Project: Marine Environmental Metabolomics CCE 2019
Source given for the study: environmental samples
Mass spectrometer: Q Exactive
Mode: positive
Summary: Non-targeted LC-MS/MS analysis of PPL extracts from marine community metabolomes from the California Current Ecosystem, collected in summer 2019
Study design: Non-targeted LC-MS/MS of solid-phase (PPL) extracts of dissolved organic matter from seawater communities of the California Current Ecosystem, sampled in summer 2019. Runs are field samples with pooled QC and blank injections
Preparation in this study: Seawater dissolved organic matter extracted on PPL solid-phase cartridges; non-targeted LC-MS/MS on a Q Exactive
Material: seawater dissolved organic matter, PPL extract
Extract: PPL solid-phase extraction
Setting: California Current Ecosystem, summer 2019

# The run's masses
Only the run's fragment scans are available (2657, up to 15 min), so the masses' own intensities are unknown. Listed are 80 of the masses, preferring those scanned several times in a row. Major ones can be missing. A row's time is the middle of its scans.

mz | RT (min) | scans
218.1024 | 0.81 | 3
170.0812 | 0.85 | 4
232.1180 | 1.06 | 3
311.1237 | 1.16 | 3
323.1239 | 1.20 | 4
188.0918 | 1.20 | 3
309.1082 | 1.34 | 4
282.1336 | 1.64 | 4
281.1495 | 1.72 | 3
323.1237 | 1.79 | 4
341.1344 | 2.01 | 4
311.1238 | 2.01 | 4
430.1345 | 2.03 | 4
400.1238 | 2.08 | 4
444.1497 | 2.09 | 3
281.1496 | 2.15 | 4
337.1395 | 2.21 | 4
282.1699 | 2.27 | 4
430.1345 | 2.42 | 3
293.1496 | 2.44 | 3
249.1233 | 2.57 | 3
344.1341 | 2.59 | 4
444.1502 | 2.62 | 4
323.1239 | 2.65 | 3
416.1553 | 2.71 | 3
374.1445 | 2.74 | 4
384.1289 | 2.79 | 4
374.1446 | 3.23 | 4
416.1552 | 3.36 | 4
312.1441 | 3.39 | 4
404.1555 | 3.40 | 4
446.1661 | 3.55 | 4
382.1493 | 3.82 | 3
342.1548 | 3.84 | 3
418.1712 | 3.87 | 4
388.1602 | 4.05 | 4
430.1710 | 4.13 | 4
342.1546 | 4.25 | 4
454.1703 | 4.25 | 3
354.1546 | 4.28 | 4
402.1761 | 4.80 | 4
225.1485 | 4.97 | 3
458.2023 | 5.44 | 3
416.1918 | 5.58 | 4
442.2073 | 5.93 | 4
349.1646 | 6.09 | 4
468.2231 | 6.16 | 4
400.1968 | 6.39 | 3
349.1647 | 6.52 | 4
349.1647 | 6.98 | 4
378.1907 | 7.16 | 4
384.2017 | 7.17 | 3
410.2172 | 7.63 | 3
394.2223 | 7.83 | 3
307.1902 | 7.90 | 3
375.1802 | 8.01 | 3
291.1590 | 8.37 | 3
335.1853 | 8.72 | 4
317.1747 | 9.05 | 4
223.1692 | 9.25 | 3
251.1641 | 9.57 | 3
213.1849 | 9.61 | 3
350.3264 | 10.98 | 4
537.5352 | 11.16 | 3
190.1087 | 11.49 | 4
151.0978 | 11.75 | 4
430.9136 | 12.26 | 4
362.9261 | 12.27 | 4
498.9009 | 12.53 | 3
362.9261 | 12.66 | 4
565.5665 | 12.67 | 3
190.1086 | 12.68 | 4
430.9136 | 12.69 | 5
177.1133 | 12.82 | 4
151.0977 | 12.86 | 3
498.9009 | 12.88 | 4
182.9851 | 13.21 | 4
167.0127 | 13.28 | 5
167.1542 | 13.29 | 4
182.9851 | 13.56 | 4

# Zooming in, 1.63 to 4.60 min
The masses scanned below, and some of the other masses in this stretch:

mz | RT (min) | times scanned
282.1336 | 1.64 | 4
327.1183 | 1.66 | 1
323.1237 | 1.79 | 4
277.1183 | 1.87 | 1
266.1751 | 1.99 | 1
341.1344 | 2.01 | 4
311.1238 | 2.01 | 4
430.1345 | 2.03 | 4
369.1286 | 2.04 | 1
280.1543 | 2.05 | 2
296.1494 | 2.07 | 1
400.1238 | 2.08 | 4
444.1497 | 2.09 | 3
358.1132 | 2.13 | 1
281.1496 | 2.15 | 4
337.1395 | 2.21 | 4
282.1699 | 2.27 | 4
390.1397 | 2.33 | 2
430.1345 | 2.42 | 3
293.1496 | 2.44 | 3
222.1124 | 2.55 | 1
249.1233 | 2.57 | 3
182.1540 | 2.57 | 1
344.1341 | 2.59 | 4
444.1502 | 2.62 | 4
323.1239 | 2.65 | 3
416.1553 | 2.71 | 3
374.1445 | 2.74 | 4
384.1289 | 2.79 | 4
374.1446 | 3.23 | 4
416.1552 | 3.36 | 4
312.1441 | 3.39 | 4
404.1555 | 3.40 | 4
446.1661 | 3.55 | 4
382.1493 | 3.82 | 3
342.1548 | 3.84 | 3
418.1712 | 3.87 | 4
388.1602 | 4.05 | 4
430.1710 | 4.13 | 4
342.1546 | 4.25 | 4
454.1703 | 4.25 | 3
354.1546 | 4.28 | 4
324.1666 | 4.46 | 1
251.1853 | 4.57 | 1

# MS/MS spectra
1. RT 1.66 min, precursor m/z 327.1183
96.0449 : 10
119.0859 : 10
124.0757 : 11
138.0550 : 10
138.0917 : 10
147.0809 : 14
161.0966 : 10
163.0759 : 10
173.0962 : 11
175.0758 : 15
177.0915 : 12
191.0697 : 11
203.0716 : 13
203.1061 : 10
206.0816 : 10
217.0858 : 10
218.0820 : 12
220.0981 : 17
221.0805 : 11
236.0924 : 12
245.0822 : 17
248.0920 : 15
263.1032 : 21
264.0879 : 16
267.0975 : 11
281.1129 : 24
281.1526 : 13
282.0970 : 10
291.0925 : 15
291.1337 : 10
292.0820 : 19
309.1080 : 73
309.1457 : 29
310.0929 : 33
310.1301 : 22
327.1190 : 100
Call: Composition C14H19N2O7+; not identified further. (p = 0.95).
Peak formulas, by exact mass: 96.0449 C5H6NO+; 119.0859 C9H11+; 124.0757 C7H10NO+; 138.0550 C7H8NO2+ loss of C7H11NO5; 138.0917 C8H12NO+ loss of C6H7NO6; 147.0809 C10H11O+ loss of C4H8N2O6; 161.0966 C11H13O+ loss of C3H6N2O6; 163.0759 C10H11O2+ loss of C4H8N2O5; 173.0962 C12H13O+ loss of C2H6N2O6; 175.0758 C11H11O2+ loss of C3H8N2O5; 177.0915 C11H13O2+ loss of C3H6N2O5; 203.0716 C12H11O3+ loss of C2H8N2O4; 206.0816 C11H12NO3+ loss of C3H7NO4; 217.0858 C13H13O3+ loss of CH6N2O4; 218.0820 C12H12NO3+ loss of C2H7NO4; 220.0981 C12H14NO3+ loss of C2H5NO4; 236.0924 C12H14NO4+ loss of C2H5NO3; 248.0920 C13H14NO4+ loss of CH5NO3; 263.1032 C13H15N2O4+ loss of CH2O2 + H2O; 264.0879 C13H14NO5+ loss of CH5NO2; 267.0975 C12H15N2O5+ loss of C2H4O2; 292.0820 C14H14NO6+ loss of H2O + NH3; 309.1080 C14H17N2O6+ loss of H2O; 310.0929 C14H16NO7+ loss of NH3; 327.1190 C14H19N2O7+ (precursor)

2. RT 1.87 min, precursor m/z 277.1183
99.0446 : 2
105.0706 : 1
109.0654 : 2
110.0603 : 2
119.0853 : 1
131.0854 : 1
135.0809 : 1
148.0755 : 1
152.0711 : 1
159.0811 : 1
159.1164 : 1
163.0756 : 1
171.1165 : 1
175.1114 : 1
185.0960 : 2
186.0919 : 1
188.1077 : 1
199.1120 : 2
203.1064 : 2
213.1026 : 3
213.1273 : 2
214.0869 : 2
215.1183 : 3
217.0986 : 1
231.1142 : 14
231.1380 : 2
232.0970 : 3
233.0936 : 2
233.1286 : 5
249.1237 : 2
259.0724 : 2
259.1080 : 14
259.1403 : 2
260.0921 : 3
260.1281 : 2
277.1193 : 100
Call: Composition C14H17N2O4+; not identified further. (p = 0.91).
Peak formulas, by exact mass: 99.0446 C5H7O2+ loss of C9H10N2O2; 105.0706 C8H9+ loss of C6H8N2O4; 109.0654 C7H9O+ loss of C7H8N2O3; 110.0603 C6H8NO+ loss of C8H9NO3; 119.0853 C9H11+ loss of C5H6N2O4; 131.0854 C10H11+ loss of C4H6N2O4; 135.0809 C9H11O+ loss of C5H6N2O3; 148.0755 C9H10NO+ loss of C5H7NO3; 152.0711 C8H10NO2+ loss of C6H7NO2; 159.0811 C11H11O+ loss of C3H6N2O3; 159.1164 C12H15+ loss of C2H2N2O4; 163.0756 C10H11O2+ loss of C4H6N2O2; 171.1165 C13H15+ loss of CH2N2O4; 175.1114 C12H15O+ loss of C2H2N2O3; 185.0960 C13H13O+ loss of CH4N2O3; 186.0919 C12H12NO+ loss of C2H5NO3; 188.1077 C12H14NO+ loss of C2H3NO3; 203.1064 C13H15O2+ loss of CH2N2O2; 213.1026 C13H13N2O+ loss of CH2O2 + H2O; 214.0869 C13H12NO2+ loss of CH5NO2; 215.1183 C13H15N2O+ loss of CH2O3; 217.0986 C12H13N2O2+ loss of C2H4O2; 231.1142 C13H15N2O2+ loss of CH2O2; 232.0970 C13H14NO3+ loss of CH3NO; 233.0936 C12H13N2O3+ loss of C2H4O; 233.1286 C13H17N2O2+ loss of CO2; 249.1237 C13H17N2O3+ loss of CO; 259.1080 C14H15N2O3+ loss of H2O; 260.0921 C14H14NO4+ loss of NH3; 277.1193 C14H17N2O4+ (precursor)

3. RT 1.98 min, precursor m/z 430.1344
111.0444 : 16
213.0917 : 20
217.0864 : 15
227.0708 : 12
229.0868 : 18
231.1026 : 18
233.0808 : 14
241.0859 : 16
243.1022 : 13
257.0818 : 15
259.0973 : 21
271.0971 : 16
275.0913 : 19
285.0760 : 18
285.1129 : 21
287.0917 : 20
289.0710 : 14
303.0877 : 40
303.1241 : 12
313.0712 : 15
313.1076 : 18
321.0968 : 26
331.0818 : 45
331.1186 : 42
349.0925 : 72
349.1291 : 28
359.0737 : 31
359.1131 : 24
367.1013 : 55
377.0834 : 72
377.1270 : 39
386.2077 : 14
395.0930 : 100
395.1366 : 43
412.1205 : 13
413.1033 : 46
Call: Likely formula C18H20O11 ([M+NH4]+, ion C18H24NO11+). (p = 0.93).
Peak formulas, by exact mass: 111.0444 C6H7O2+; 213.0917 C14H13O2+; 217.0864 C13H13O3+; 227.0708 C14H11O3+; 229.0868 C14H13O3+; 231.1026 C14H15O3+ loss of C4H9NO8; 233.0808 C13H13O4+ loss of C5H11NO7; 241.0859 C15H13O3+; 243.1022 C15H15O3+ loss of C3H9NO8; 257.0818 C15H13O4+; 259.0973 C15H15O4+ loss of C3H9NO7; 271.0971 C16H15O4+; 275.0913 C15H15O5+ loss of C3H9NO6; 285.0760 C16H13O5+; 285.1129 C17H17O4+; 287.0917 C16H15O5+; 289.0710 C15H13O6+; 303.0877 C16H15O6+; 303.1241 C17H19O5+ loss of CH5NO6; 313.0712 C17H13O6+; 321.0968 C16H17O7+ loss of C2H7NO4; 331.0818 C17H15O7+; 349.0925 C17H17O8+

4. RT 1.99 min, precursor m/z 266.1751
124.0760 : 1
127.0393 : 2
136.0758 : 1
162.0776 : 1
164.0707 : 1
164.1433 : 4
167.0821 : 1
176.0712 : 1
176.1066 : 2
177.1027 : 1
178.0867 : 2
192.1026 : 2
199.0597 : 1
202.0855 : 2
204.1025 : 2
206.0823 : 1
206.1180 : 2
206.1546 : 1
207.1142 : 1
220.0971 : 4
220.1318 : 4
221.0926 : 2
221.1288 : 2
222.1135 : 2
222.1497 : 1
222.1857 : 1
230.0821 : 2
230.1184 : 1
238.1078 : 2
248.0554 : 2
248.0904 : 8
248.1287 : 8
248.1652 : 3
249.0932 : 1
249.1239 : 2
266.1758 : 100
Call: Best ion formula, uncertain: C15H24NO3+.

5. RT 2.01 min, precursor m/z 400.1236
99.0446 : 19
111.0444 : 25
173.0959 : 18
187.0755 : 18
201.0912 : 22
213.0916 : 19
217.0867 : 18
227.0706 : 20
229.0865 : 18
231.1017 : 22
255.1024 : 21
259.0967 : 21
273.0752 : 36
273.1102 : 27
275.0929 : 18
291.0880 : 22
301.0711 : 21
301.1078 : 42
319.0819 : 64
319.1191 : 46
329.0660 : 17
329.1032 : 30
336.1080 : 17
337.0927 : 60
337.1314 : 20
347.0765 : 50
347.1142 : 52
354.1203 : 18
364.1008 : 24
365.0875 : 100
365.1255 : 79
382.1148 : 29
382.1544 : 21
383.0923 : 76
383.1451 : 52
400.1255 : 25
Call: Best ion formula, uncertain: C17H22NO10+. (p = 0.85).
Peak formulas, by exact mass: 99.0446 C5H7O2+; 111.0444 C6H7O2+; 173.0959 C12H13O+; 187.0755 C12H11O2+; 201.0912 C13H13O2+ loss of C4H9NO8; 213.0916 C14H13O2+ loss of C3H9NO8; 217.0867 C13H13O3+ loss of C4H9NO7; 227.0706 C14H11O3+; 229.0865 C14H13O3+ loss of C3H9NO7; 231.1017 C14H15O3+ loss of C3H7NO7; 255.1024 C16H15O3+; 259.0967 C15H15O4+ loss of C2H7NO6; 275.0929 C15H15O5+ loss of C2H7NO5; 291.0880 C15H15O6+ loss of C2H7NO4; 301.0711 C16H13O6+; 319.0819 C16H15O7+; 329.0660 C17H13O7+; 336.1080 C16H18NO7+ loss of CH2O2 + H2O; 337.0927 C16H17O8+ loss of CH5NO2; 347.0765 C17H15O8+ loss of 2 H2O + NH3; 354.1203 C16H20NO8+ loss of CH2O2; 365.0875 C17H17O9+ loss of H2O + NH3; 382.1148 C17H20NO9+ loss of H2O; 400.1255 C17H22NO10+ (precursor)

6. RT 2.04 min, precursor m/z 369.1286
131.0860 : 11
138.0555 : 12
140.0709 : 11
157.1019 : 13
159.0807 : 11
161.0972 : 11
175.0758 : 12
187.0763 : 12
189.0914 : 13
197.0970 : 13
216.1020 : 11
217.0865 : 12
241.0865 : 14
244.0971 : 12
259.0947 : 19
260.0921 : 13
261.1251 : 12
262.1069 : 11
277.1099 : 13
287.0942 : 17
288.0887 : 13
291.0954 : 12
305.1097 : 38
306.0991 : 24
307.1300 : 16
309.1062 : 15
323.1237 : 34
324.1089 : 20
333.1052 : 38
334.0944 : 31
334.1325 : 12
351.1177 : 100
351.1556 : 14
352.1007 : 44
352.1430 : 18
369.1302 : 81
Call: Best ion formula, uncertain: C16H21N2O8+. A better scan would help confirm this. (p = 0.89).
Peak formulas, by exact mass: 131.0860 C10H11+; 138.0555 C7H8NO2+; 140.0709 C7H10NO2+; 157.1019 C12H13+; 159.0807 C11H11O+; 161.0972 C11H13O+; 175.0758 C11H11O2+ loss of C5H10N2O6; 187.0763 C12H11O2+ loss of C4H10N2O6; 189.0914 C12H13O2+ loss of C4H8N2O6; 197.0970 C14H13O+ loss of C2H8N2O7; 216.1020 C13H14NO2+ loss of C3H7NO6; 217.0865 C13H13O3+ loss of C3H8N2O5; 241.0865 C15H13O3+; 244.0971 C14H14NO3+ loss of C2H7NO5; 260.0921 C14H14NO4+ loss of C2H7NO4; 261.1251 C14H17N2O3+ loss of C2H4O5; 291.0954 C11H17NO8+•; 306.0991 C15H16NO6+ loss of CH5NO2; 307.1300 C15H19N2O5+ loss of CH2O3; 323.1237 C15H19N2O6+ loss of CH2O2; 324.1089 C15H18NO7+ loss of CH3NO; 334.0944 C16H16NO7+ loss of H2O + NH3; 369.1302 C16H21N2O8+ (precursor)

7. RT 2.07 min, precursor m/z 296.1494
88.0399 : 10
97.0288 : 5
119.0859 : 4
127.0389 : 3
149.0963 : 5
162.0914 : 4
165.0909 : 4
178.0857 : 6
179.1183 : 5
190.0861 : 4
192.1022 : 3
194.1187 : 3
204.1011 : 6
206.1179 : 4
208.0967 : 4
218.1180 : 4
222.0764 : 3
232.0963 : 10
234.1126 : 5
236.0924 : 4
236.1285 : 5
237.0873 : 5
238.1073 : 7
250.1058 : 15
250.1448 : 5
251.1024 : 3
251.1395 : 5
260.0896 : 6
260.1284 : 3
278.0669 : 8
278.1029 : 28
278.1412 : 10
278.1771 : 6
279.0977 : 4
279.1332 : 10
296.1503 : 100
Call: Best ion formula, uncertain: C15H22NO5+.

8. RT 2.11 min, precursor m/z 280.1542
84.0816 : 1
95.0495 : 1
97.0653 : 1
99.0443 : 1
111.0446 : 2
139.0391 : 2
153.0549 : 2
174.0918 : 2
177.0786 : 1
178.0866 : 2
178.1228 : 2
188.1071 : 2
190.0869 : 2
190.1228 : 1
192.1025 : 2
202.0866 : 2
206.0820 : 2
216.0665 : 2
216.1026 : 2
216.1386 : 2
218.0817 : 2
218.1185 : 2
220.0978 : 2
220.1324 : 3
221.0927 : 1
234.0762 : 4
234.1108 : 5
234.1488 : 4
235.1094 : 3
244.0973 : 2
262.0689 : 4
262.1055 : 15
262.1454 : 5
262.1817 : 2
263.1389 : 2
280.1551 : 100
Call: Best ion formula, uncertain: C15H22NO4+.

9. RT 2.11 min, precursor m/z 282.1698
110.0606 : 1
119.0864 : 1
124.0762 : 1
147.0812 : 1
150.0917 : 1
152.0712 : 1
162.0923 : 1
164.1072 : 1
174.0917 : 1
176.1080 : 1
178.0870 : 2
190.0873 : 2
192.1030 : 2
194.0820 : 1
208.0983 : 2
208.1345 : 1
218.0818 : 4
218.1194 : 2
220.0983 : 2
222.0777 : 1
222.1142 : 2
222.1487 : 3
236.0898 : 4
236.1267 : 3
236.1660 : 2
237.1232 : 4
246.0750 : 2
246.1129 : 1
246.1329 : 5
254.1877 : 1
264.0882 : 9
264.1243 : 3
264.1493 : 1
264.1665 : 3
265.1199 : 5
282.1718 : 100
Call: Likely formula C15H23NO4 ([M+H]+, ion C15H24NO4+).

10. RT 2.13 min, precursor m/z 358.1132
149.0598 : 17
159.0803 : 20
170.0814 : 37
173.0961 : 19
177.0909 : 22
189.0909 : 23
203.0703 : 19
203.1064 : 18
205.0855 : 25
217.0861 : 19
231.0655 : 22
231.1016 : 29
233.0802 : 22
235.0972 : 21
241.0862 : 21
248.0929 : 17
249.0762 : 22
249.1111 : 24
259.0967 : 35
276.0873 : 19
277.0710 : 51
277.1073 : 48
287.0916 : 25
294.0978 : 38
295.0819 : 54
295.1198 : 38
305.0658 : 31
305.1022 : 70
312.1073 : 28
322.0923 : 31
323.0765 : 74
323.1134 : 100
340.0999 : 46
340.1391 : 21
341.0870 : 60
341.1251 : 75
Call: Best ion formula, uncertain: C15H20NO9+. (p = 0.76).
Peak formulas, by exact mass: 149.0598 C9H9O2+; 159.0803 C11H11O+ loss of C4H9NO8; 170.0814 C8H12NO3+ loss of C7H8O6; 173.0961 C12H13O+ loss of C3H7NO8; 177.0909 C11H13O2+ loss of C4H7NO7; 189.0909 C12H13O2+ loss of C3H7NO7; 203.0703 C12H11O3+ loss of C3H9NO6; 203.1064 C13H15O2+ loss of C2H5NO7; 217.0861 C13H13O3+ loss of C2H7NO6; 231.0655 C13H11O4+; 231.1016 C14H15O3+ loss of CH5NO6; 235.0972 C13H15O4+ loss of C2H5NO5; 248.0929 C13H14NO4+ loss of C2H6O5; 249.0762 C13H13O5+ loss of C2H7NO4; 276.0873 C14H14NO5+; 277.0710 C14H13O6+; 294.0978 C14H16NO6+ loss of CH2O2 + H2O; 295.0819 C14H15O7+ loss of CH5NO2; 305.0658 C15H13O7+ loss of 2 H2O + NH3; 322.0923 C15H16NO7+ loss of 2 H2O; 323.0765 C15H15O8+ loss of H2O + NH3; 341.0870 C15H17O9+ loss of NH3

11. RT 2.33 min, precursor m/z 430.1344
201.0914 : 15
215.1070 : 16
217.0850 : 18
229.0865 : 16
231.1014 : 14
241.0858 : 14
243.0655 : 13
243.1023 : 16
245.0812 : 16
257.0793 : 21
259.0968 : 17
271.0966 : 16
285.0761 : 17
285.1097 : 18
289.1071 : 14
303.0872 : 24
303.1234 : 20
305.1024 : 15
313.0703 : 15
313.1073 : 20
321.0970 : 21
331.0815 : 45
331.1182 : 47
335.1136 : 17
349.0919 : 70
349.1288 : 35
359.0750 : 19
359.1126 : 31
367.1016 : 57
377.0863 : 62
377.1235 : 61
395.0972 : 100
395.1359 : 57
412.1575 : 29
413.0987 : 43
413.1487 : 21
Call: Likely formula C18H20O11 ([M+NH4]+, ion C18H24NO11+). (p = 0.95).
Peak formulas, by exact mass: 201.0914 C13H13O2+; 215.1070 C14H15O2+; 229.0865 C14H13O3+; 231.1014 C14H15O3+ loss of C4H9NO8; 241.0858 C15H13O3+; 243.1023 C15H15O3+ loss of C3H9NO8; 245.0812 C14H13O4+ loss of C4H11NO7; 259.0968 C15H15O4+ loss of C3H9NO7; 271.0966 C16H15O4+; 285.0761 C16H13O5+; 289.1071 C16H17O5+ loss of C2H7NO6; 303.0872 C16H15O6+; 303.1234 C17H19O5+ loss of CH5NO6; 305.1024 C16H17O6+ loss of C2H7NO5; 321.0970 C16H17O7+ loss of C2H7NO4; 331.0815 C17H15O7+; 335.1136 C17H19O7+ loss of CH5NO4; 349.0919 C17H17O8+; 395.0972 C18H19O10+ loss of H2O + NH3

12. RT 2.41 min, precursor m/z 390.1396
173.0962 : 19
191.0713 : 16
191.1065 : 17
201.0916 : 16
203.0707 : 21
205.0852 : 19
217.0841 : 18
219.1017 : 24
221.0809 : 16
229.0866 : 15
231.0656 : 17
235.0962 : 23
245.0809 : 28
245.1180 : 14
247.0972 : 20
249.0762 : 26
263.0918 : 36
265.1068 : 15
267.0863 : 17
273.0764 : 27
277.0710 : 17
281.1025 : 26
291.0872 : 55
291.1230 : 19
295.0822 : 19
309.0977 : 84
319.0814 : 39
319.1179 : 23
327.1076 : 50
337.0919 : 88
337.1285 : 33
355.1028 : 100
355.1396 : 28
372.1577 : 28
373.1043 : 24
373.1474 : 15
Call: Likely formula C16H20O10 ([M+NH4]+, ion C16H24NO10+). (p = 0.98).
Peak formulas, by exact mass: 173.0962 C12H13O+; 191.0713 C11H11O3+ loss of C5H13NO7; 191.1065 C12H15O2+ loss of C4H9NO8; 201.0916 C13H13O2+; 203.0707 C12H11O3+; 219.1017 C13H15O3+ loss of C3H9NO7; 221.0809 C12H13O4+ loss of C4H11NO6; 229.0866 C14H13O3+; 231.0656 C13H11O4+; 245.0809 C14H13O4+; 245.1180 C15H17O3+; 247.0972 C14H15O4+; 249.0762 C13H13O5+; 263.0918 C14H15O5+; 267.0863 C13H15O6+ loss of C3H9NO4; 273.0764 C15H13O5+; 277.0710 C14H13O6+; 281.1025 C14H17O6+ loss of C2H7NO4; 291.0872 C15H15O6+; 295.0822 C14H15O7+; 309.0977 C15H17O7+; 319.0814 C16H15O7+; 327.1076 C15H19O8+ loss of CH5NO2; 337.0919 C16H17O8+ loss of 2 H2O + NH3; 355.1028 C16H19O9+ loss of H2O + NH3

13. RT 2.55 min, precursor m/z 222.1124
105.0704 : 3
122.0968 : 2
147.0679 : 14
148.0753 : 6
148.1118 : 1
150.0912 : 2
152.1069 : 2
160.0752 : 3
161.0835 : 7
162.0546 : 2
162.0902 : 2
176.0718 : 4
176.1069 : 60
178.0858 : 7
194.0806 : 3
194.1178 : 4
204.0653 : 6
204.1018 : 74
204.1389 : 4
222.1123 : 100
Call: Likely formula C12H15NO3 ([M+H]+, ion C12H16NO3+). (p = 0.91).
Peak formulas, by exact mass: 105.0704 C8H9+ loss of C4H7NO3; 147.0679 C9H9NO+•; 148.0753 C9H10NO+ loss of C3H6O2; 176.0718 C10H10NO2+ loss of C2H6O; 176.1069 C11H14NO+ loss of CH2O2; 178.0858 C10H12NO2+ loss of C2H4O; 194.1178 C11H16NO2+ loss of CO; 204.1018 C12H14NO2+ loss of H2O; 222.1123 C12H16NO3+ (precursor)

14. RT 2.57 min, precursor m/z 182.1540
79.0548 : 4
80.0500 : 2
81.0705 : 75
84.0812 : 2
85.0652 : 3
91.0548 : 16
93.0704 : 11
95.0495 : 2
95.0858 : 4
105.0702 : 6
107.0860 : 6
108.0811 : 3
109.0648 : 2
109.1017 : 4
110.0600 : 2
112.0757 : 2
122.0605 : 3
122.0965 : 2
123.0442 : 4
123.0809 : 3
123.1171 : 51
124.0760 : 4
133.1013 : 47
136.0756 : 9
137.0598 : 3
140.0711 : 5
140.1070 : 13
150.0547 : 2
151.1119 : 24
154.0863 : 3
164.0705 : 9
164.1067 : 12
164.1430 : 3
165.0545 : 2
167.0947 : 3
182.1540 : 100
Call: Composition C11H20NO+; not identified further. May be an in-source fragment. (p = 1.00).
Peak formulas, by exact mass: 79.0548 C6H7+ loss of C5H13NO; 81.0705 C6H9+ loss of C5H11NO; 91.0548 C7H7+; 93.0704 C7H9+ loss of C4H11NO; 95.0858 C7H11+ loss of C4H9NO; 105.0702 C8H9+; 107.0860 C8H11+ loss of C3H9NO; 109.1017 C8H13+ loss of C3H7NO; 123.1171 C9H15+ loss of C2H5NO; 124.0760 C7H10NO+ loss of C4H10; 140.1070 C8H14NO+ loss of C3H6; 151.1119 C10H15O+ loss of CH5N; 164.1430 C11H18N+ loss of H2O; 182.1540 C11H20NO+ (precursor)

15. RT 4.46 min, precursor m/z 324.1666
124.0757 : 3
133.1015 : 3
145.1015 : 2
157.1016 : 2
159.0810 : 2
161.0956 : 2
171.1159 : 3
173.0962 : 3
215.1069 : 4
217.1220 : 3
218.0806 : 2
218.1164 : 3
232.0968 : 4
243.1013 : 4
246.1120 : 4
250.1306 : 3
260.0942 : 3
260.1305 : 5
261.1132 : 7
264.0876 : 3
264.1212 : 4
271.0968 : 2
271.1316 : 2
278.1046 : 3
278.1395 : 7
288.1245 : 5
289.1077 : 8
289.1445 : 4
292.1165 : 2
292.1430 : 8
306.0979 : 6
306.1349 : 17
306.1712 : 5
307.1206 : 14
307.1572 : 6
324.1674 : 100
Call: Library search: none. No formula scored well. Fragments with one fitting formula: 124.0757 C7H10NO+.

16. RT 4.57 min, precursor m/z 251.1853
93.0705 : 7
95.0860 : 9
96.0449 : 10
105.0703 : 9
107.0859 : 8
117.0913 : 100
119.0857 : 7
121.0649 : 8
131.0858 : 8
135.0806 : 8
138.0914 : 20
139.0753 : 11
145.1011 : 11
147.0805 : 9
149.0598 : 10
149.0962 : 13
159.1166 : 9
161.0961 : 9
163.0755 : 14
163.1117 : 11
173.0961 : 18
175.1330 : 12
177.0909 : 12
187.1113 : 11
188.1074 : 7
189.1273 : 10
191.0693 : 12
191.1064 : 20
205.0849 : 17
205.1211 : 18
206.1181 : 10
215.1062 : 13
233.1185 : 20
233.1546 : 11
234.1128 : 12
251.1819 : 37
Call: Composition C12H27O5+; not identified further. A better scan would help confirm this. Much of the strong signal is not assigned to this ion.

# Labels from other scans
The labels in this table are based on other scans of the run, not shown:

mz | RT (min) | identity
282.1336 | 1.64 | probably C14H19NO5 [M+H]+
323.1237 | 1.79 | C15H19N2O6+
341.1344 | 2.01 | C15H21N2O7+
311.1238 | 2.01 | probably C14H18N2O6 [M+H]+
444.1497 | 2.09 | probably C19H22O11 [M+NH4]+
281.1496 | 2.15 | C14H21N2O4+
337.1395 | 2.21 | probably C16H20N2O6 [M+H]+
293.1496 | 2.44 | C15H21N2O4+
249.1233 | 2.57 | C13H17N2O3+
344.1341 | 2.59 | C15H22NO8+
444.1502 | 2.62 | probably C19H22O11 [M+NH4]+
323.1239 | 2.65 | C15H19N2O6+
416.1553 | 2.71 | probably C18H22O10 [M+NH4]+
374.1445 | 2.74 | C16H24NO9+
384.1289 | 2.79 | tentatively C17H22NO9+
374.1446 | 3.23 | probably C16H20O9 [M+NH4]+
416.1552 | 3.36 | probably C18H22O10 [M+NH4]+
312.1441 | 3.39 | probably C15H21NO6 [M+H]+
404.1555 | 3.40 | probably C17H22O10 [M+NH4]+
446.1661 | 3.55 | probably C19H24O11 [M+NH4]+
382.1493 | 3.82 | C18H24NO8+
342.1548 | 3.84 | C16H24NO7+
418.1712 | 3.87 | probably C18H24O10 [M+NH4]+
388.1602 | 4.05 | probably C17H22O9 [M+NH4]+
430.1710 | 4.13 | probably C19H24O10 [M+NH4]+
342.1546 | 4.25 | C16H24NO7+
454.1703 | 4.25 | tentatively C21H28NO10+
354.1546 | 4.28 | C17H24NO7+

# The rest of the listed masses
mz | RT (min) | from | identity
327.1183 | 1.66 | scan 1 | C14H19N2O7+
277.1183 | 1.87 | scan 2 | C14H17N2O4+
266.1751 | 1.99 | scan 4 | tentatively C15H24NO3+
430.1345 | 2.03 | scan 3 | probably C18H20O11 [M+NH4]+
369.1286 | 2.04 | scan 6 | tentatively C16H21N2O8+
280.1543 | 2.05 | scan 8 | tentatively C15H22NO4+
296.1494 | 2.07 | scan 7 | tentatively C15H22NO5+
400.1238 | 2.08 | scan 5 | tentatively C17H22NO10+
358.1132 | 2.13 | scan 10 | tentatively C15H20NO9+
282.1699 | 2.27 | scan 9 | probably C15H23NO4 [M+H]+
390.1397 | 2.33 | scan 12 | probably C16H20O10 [M+NH4]+
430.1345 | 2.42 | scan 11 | probably C18H20O11 [M+NH4]+
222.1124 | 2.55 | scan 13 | probably C12H15NO3 [M+H]+
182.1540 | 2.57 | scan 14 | C11H20NO+
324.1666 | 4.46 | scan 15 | unassigned
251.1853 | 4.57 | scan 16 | probably C12H27O5+ (the spectrum may be mixed)